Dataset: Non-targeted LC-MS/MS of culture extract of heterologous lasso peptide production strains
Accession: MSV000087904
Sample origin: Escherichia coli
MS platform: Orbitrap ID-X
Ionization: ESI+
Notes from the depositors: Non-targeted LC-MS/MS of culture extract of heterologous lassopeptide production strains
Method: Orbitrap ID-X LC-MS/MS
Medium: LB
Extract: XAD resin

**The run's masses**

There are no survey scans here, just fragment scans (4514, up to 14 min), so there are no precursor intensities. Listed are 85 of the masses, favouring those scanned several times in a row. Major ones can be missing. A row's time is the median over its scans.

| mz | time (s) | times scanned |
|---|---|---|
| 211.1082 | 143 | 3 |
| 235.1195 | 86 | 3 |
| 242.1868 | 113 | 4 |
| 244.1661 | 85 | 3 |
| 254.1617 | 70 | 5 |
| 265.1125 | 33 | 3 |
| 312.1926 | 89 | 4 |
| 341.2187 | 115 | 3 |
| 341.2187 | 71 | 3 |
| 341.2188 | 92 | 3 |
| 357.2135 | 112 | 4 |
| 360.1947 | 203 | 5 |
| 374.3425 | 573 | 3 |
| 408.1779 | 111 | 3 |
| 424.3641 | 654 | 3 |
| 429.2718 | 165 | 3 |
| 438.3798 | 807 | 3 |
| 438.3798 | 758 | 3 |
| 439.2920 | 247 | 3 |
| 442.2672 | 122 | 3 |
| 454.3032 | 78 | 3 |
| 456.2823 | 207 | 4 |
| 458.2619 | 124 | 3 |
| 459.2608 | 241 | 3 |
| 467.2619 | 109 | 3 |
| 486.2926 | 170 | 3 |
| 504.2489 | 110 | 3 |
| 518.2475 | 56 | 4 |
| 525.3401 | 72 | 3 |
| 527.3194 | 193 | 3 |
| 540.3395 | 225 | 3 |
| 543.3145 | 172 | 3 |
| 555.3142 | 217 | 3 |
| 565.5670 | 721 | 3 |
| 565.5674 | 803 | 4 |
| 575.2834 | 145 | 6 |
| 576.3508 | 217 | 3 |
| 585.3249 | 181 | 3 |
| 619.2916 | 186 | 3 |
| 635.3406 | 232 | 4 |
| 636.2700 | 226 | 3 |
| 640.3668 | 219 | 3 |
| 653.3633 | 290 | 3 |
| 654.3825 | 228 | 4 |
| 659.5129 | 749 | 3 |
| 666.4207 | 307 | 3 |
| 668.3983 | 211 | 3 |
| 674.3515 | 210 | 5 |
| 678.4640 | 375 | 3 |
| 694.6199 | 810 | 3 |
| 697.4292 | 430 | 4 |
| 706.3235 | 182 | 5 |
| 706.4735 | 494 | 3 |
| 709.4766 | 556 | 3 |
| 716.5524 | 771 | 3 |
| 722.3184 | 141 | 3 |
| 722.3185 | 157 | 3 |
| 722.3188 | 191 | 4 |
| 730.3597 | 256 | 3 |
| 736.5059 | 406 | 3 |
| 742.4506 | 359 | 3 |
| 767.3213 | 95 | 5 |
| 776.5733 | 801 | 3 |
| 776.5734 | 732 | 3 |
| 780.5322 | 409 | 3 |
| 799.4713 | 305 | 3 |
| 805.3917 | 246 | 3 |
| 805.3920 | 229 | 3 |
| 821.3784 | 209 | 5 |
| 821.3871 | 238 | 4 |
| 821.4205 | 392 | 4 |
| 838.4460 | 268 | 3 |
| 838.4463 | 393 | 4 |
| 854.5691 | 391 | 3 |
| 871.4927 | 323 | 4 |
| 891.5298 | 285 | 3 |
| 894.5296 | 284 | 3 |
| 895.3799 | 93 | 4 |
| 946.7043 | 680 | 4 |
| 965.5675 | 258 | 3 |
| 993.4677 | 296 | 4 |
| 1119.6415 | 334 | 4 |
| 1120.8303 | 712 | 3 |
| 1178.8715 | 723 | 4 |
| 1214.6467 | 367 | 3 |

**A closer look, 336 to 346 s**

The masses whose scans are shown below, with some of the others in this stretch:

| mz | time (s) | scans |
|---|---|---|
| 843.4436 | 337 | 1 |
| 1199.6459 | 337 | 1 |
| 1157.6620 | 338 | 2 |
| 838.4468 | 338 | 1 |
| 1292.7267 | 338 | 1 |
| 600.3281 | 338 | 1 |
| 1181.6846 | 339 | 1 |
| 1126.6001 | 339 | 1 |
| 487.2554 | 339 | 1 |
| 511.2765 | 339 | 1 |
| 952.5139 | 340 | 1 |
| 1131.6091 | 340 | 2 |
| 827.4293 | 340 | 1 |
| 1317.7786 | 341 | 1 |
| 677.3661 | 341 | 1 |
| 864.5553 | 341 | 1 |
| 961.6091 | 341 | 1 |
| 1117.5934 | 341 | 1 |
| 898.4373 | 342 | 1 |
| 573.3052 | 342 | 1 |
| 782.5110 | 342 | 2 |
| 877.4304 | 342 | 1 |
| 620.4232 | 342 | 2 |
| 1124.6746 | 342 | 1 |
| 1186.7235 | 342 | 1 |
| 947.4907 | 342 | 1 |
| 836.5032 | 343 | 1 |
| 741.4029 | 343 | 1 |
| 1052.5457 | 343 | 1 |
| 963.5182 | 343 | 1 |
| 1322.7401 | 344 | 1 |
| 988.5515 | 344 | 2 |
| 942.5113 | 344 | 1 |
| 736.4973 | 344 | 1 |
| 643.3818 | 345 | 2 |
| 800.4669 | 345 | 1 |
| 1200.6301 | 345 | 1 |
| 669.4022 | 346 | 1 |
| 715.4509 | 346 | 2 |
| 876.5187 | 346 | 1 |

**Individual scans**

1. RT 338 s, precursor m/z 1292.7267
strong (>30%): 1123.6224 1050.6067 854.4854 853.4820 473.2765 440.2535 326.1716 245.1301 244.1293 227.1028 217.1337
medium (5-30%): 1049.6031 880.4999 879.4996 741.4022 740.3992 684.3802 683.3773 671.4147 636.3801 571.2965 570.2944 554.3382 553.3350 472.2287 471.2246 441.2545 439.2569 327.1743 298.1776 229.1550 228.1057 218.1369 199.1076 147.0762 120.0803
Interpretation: Best ion formula, uncertain: C68H98N11O14+. This ion alone may not settle the call.
Assigned peaks:
120.0803 = C8H10N+
147.0762 = C5H11N2O3+
199.1076 = C9H15N2O3+
217.1337 = C13H17N2O+
227.1028 = C10H15N2O4+
229.1550 = C11H21N2O3+
244.1293 = C10H18N3O4+

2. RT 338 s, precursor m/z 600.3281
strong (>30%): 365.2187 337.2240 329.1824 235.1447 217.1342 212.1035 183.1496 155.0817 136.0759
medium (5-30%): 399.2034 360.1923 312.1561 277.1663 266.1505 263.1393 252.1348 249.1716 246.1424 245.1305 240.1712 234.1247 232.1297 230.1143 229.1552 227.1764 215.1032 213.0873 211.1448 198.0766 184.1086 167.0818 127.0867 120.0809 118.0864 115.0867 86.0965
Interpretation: Fragments with one fitting formula: 167.0818 C8H11N2O2+, 155.0817 C7H11N2O2+, 136.0759 C8H10NO+, 127.0867 C6H11N2O+, 120.0809 C8H10N+, 118.0864 C5H12NO2+, 115.0867 C5H11N2O+, 86.0965 C5H12N+. No formula scored well. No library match.

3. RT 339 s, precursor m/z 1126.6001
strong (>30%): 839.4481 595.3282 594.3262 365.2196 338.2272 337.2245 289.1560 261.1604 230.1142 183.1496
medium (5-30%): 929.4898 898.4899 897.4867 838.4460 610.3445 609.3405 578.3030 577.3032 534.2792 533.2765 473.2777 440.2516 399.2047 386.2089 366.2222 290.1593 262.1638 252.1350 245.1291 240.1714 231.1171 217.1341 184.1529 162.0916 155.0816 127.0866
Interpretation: Best ion formula, uncertain: C57H80N11O13+.
Assigned peaks:
127.0866 = C6H11N2O+
155.0816 = C7H11N2O2+
162.0916 = C10H12NO+
183.1496 = C10H19N2O+
217.1341 = C13H17N2O+
240.1714 = C12H22N3O2+
245.1291 = C14H17N2O2+
252.1350 = C12H18N3O3+
261.1604 = C15H21N2O2+
289.1560 = C16H21N2O3+
337.2245 = C17H29N4O3+

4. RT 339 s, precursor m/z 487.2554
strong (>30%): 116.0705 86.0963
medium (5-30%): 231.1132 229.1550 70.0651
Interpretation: Best ion formula, uncertain: C25H35N4O6+.
Structure candidates for C25H34N4O6 [M+H]+, most likely first:
14% CC(C)CC(NC(=O)C(Cc1ccccc1)NC(=O)C1CCC(=O)N1)C(=O)N1CCCC1C(=O)O (in silico)
86% something else
Assigned peaks:
70.0651 = C4H8N+
86.0963 = C5H12N+
116.0705 = C5H10NO2+
229.1550 = C11H21N2O3+
231.1132 = C13H15N2O2+

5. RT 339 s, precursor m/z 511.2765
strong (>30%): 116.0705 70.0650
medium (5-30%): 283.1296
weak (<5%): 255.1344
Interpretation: Fragments with one fitting formula: 116.0705 C5H10NO2+, 70.0650 C4H8N+. Ranked ion formulas (unconfirmed): C24H39N4O8+ 0.13. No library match.

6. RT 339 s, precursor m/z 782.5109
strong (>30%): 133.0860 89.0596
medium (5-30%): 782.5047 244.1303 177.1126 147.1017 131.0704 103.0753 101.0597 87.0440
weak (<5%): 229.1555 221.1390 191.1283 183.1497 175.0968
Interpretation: Best ion formula, uncertain: C35H76NO17+.
Assigned peaks:
87.0440 = C4H7O2+
89.0596 = C4H9O2+
101.0597 = C5H9O2+
103.0753 = C5H11O2+
131.0704 = C6H11O3+
133.0860 = C6H13O3+
147.1017 = C7H15O3+
175.0968 = C8H15O4+
177.1126 = C8H17O4+
191.1283 = C9H19O4+
221.1390 = C10H21O5+
782.5047 = C35H76NO17+ (precursor)

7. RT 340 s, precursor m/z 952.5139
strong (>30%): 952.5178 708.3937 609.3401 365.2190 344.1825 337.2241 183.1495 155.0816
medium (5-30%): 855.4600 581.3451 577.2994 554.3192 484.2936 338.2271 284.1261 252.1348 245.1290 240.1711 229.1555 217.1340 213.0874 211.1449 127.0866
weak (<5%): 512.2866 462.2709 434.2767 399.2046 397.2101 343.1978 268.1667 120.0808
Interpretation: Fragments with one fitting formula: 155.0816 C7H11N2O2+, 127.0866 C6H11N2O+. No formula scored well. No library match.

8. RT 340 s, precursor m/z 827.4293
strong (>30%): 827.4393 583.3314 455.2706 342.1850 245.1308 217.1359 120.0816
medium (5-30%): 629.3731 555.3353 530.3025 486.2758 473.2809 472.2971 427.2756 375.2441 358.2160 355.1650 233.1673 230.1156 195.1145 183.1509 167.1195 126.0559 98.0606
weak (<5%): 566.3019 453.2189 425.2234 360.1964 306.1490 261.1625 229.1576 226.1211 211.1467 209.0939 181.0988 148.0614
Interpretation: Likely formula C40H58N8O11 ([M+H]+, ion C40H59N8O11+).
Assigned peaks:
98.0606 = C5H8NO+
120.0816 = C8H10N+
126.0559 = C6H8NO2+
230.1156 = C10H12N7+
306.1490 = C20H20NO2+
342.1850 = C24H24NO+
355.1650 = C20H23N2O4+
358.2160 = C25H28NO+
375.2441 = C25H31N2O+
583.3314 = C23H47N6O11+
827.4393 = C40H59N8O11+ (precursor)

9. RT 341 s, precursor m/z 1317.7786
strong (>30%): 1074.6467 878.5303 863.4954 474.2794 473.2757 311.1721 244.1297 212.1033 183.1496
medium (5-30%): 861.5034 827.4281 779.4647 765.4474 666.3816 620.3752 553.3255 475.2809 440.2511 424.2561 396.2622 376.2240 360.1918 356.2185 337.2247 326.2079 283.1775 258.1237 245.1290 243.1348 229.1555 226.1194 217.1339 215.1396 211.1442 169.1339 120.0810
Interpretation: Fragments with one fitting formula: 169.1339 C9H17N2O+, 120.0810 C8H10N+. No formula scored well. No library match.

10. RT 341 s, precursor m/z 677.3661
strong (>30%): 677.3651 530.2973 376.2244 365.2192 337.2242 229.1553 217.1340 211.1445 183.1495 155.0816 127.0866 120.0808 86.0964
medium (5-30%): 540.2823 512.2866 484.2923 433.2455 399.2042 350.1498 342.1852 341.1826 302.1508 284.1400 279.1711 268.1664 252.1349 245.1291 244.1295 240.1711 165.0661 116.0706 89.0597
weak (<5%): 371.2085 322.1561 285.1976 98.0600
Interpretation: Likely formula C36H48N6O7 ([M+H]+, ion C36H49N6O7+).
Assigned peaks:
86.0964 = C5H12N+
98.0600 = C5H8NO+
116.0706 = C5H10NO2+
120.0808 = C8H10N+
127.0866 = C6H11N2O+
155.0816 = C7H11N2O2+
165.0661 = C8H9N2O2+
183.1495 = C10H19N2O+
211.1445 = C11H19N2O2+
217.1340 = C13H17N2O+
229.1553 = C11H21N2O3+
240.1711 = C12H22N3O2+
244.1295 = C10H18N3O4+
245.1291 = C14H17N2O2+
252.1349 = C12H18N3O3+
268.1664 = C13H22N3O3+
279.1711 = C15H23N2O3+
284.1400 = C16H18N3O2+
285.1976 = C18H25N2O+
302.1508 = C16H20N3O3+
322.1561 = C19H20N3O2+
337.2242 = C17H29N4O3+
341.1826 = C15H25N4O5+
342.1852 = C24H24NO+
350.1498 = C20H20N3O3+
365.2192 = C18H29N4O4+
371.2085 = C20H27N4O3+
376.2244 = C20H30N3O4+
433.2455 = C22H33N4O5+
484.2923 = C26H38N5O4+ (C10H11NO3 lost)
512.2866 = C27H38N5O5+ (C9H11NO2 lost)
530.2973 = C27H40N5O6+ (C9H9NO lost)
540.2823 = C28H38N5O6+ (C8H11NO lost)
677.3651 = C36H49N6O7+ (precursor)

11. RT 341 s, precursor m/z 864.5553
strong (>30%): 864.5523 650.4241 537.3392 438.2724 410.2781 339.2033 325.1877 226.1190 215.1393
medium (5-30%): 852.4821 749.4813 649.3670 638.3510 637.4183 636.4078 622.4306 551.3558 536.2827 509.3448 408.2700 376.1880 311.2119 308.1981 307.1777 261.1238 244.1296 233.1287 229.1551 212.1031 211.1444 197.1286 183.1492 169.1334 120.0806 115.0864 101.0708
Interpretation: Fragments with one fitting formula: 120.0806 C8H10N+, 115.0864 C5H11N2O+, 101.0708 C4H9N2O+. No formula scored well. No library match.

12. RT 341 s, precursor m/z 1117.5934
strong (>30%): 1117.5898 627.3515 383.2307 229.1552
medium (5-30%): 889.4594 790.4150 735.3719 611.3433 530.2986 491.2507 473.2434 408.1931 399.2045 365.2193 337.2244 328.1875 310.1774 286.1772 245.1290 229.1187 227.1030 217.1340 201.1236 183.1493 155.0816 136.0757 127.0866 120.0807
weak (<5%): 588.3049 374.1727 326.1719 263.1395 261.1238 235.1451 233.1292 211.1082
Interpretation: Fragments with one fitting formula: 155.0816 C7H11N2O2+, 136.0757 C8H10NO+, 127.0866 C6H11N2O+, 120.0807 C8H10N+. No formula scored well. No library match.

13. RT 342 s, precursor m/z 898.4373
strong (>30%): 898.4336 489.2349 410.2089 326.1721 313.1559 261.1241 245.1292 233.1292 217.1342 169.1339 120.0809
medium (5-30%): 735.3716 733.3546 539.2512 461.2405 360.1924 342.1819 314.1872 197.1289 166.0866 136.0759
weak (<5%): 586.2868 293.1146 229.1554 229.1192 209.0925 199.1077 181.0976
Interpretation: Likely formula C47H59N7O11 ([M+H]+, ion C47H60N7O11+). Likely class: Carboxylic acids and derivatives.
Assigned peaks:
120.0809 = C8H10N+
136.0759 = C8H10NO+
166.0866 = C9H12NO2+
169.1339 = C9H17N2O+
181.0976 = C9H13N2O2+
197.1289 = C10H17N2O2+
199.1077 = C9H15N2O3+
209.0925 = C10H13N2O3+
217.1342 = C13H17N2O+
229.1554 = C11H21N2O3+
233.1292 = C13H17N2O2+
245.1292 = C14H17N2O2+
261.1241 = C14H17N2O3+
313.1559 = C18H21N2O3+
314.1872 = C18H24N3O2+
342.1819 = C19H24N3O3+
586.2868 = C29H40N5O8+
733.3546 = C38H49N6O9+ (C9H11NO2 lost)
898.4336 = C47H60N7O11+ (precursor)

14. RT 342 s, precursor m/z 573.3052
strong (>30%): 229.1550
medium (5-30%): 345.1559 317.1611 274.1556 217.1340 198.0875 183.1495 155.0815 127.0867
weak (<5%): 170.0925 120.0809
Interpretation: Likely formula C28H40N6O7 ([M+H]+, ion C28H41N6O7+).
Assigned peaks:
120.0809 = C8H10N+
127.0867 = C6H11N2O+
155.0815 = C7H11N2O2+
170.0925 = C7H12N3O2+
183.1495 = C10H19N2O+
198.0875 = C8H12N3O3+
217.1340 = C13H17N2O+
229.1550 = C11H21N2O3+
274.1556 = C15H20N3O2+
345.1559 = C17H21N4O4+

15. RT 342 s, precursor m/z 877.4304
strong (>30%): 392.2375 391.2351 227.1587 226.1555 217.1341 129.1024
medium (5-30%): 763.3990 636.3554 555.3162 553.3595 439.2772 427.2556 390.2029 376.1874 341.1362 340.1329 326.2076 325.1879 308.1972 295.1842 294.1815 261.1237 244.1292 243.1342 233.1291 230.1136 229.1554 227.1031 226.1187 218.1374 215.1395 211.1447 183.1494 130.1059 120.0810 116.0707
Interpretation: Fragments with one fitting formula: 129.1024 C6H13N2O+, 120.0810 C8H10N+, 116.0707 C5H10NO2+. No formula scored well. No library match.

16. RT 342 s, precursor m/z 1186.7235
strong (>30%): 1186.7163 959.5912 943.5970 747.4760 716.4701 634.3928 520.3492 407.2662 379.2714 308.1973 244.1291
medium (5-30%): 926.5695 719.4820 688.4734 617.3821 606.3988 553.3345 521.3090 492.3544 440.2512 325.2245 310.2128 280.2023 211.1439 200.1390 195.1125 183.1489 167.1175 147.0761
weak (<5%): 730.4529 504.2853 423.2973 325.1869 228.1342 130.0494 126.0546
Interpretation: Likely formula C57H95N13O14 ([M+H]+, ion C57H96N13O14+).
Assigned peaks:
126.0546 = C6H8NO2+
130.0494 = C5H8NO3+
147.0761 = C5H11N2O3+
167.1175 = C9H15N2O+
183.1489 = C10H19N2O+
195.1125 = C10H15N2O2+
200.1390 = C9H18N3O2+
211.1439 = C11H19N2O2+
228.1342 = C10H18N3O3+
244.1291 = C10H18N3O4+
280.2023 = C15H26N3O2+
308.1973 = C16H26N3O3+
310.2128 = C16H28N3O3+
325.2245 = C16H29N4O3+
379.2714 = C20H35N4O3+
1186.7163 = C57H96N13O14+ (precursor)

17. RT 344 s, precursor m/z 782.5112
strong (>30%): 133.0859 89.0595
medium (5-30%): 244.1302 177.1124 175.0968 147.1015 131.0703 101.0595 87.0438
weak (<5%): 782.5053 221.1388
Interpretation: Best ion formula, uncertain: C35H76NO17+.
Assigned peaks:
87.0438 = C4H7O2+
89.0595 = C4H9O2+
101.0595 = C5H9O2+
131.0703 = C6H11O3+
133.0859 = C6H13O3+
147.1015 = C7H15O3+
175.0968 = C8H15O4+
177.1124 = C8H17O4+
221.1388 = C10H21O5+
782.5053 = C35H76NO17+ (precursor)

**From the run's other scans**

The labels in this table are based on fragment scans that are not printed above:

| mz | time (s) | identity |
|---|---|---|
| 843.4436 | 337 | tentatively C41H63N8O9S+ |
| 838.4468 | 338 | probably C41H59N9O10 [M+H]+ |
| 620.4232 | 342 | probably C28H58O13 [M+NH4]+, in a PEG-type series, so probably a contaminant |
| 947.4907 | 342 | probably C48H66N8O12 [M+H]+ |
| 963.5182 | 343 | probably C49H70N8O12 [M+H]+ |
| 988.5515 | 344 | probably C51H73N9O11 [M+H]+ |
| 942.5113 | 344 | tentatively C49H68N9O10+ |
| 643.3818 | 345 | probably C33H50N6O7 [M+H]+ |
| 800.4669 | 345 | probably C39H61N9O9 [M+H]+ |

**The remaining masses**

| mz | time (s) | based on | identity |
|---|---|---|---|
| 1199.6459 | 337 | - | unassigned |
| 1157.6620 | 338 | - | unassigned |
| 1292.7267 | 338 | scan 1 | tentatively C68H98N11O14+ |
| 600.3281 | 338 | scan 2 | unassigned |
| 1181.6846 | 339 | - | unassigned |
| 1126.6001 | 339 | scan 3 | tentatively C57H80N11O13+ |
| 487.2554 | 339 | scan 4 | tentatively C25H35N4O6+ |
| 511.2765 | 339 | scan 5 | unassigned |
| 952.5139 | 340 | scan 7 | unassigned |
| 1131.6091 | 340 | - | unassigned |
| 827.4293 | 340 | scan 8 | probably C40H58N8O11 [M+H]+ |
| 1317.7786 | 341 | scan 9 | unassigned |
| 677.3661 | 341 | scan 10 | probably C36H48N6O7 [M+H]+ |
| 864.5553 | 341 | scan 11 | unassigned |
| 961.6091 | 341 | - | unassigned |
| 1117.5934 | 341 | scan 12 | unassigned |
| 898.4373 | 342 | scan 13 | probably C47H59N7O11 [M+H]+ |
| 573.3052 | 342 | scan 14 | probably C28H40N6O7 [M+H]+ |
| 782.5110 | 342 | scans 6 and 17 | tentatively C35H76NO17+ |
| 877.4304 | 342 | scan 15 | unassigned |
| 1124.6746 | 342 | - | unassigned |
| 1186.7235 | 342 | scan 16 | probably C57H95N13O14 [M+H]+ |
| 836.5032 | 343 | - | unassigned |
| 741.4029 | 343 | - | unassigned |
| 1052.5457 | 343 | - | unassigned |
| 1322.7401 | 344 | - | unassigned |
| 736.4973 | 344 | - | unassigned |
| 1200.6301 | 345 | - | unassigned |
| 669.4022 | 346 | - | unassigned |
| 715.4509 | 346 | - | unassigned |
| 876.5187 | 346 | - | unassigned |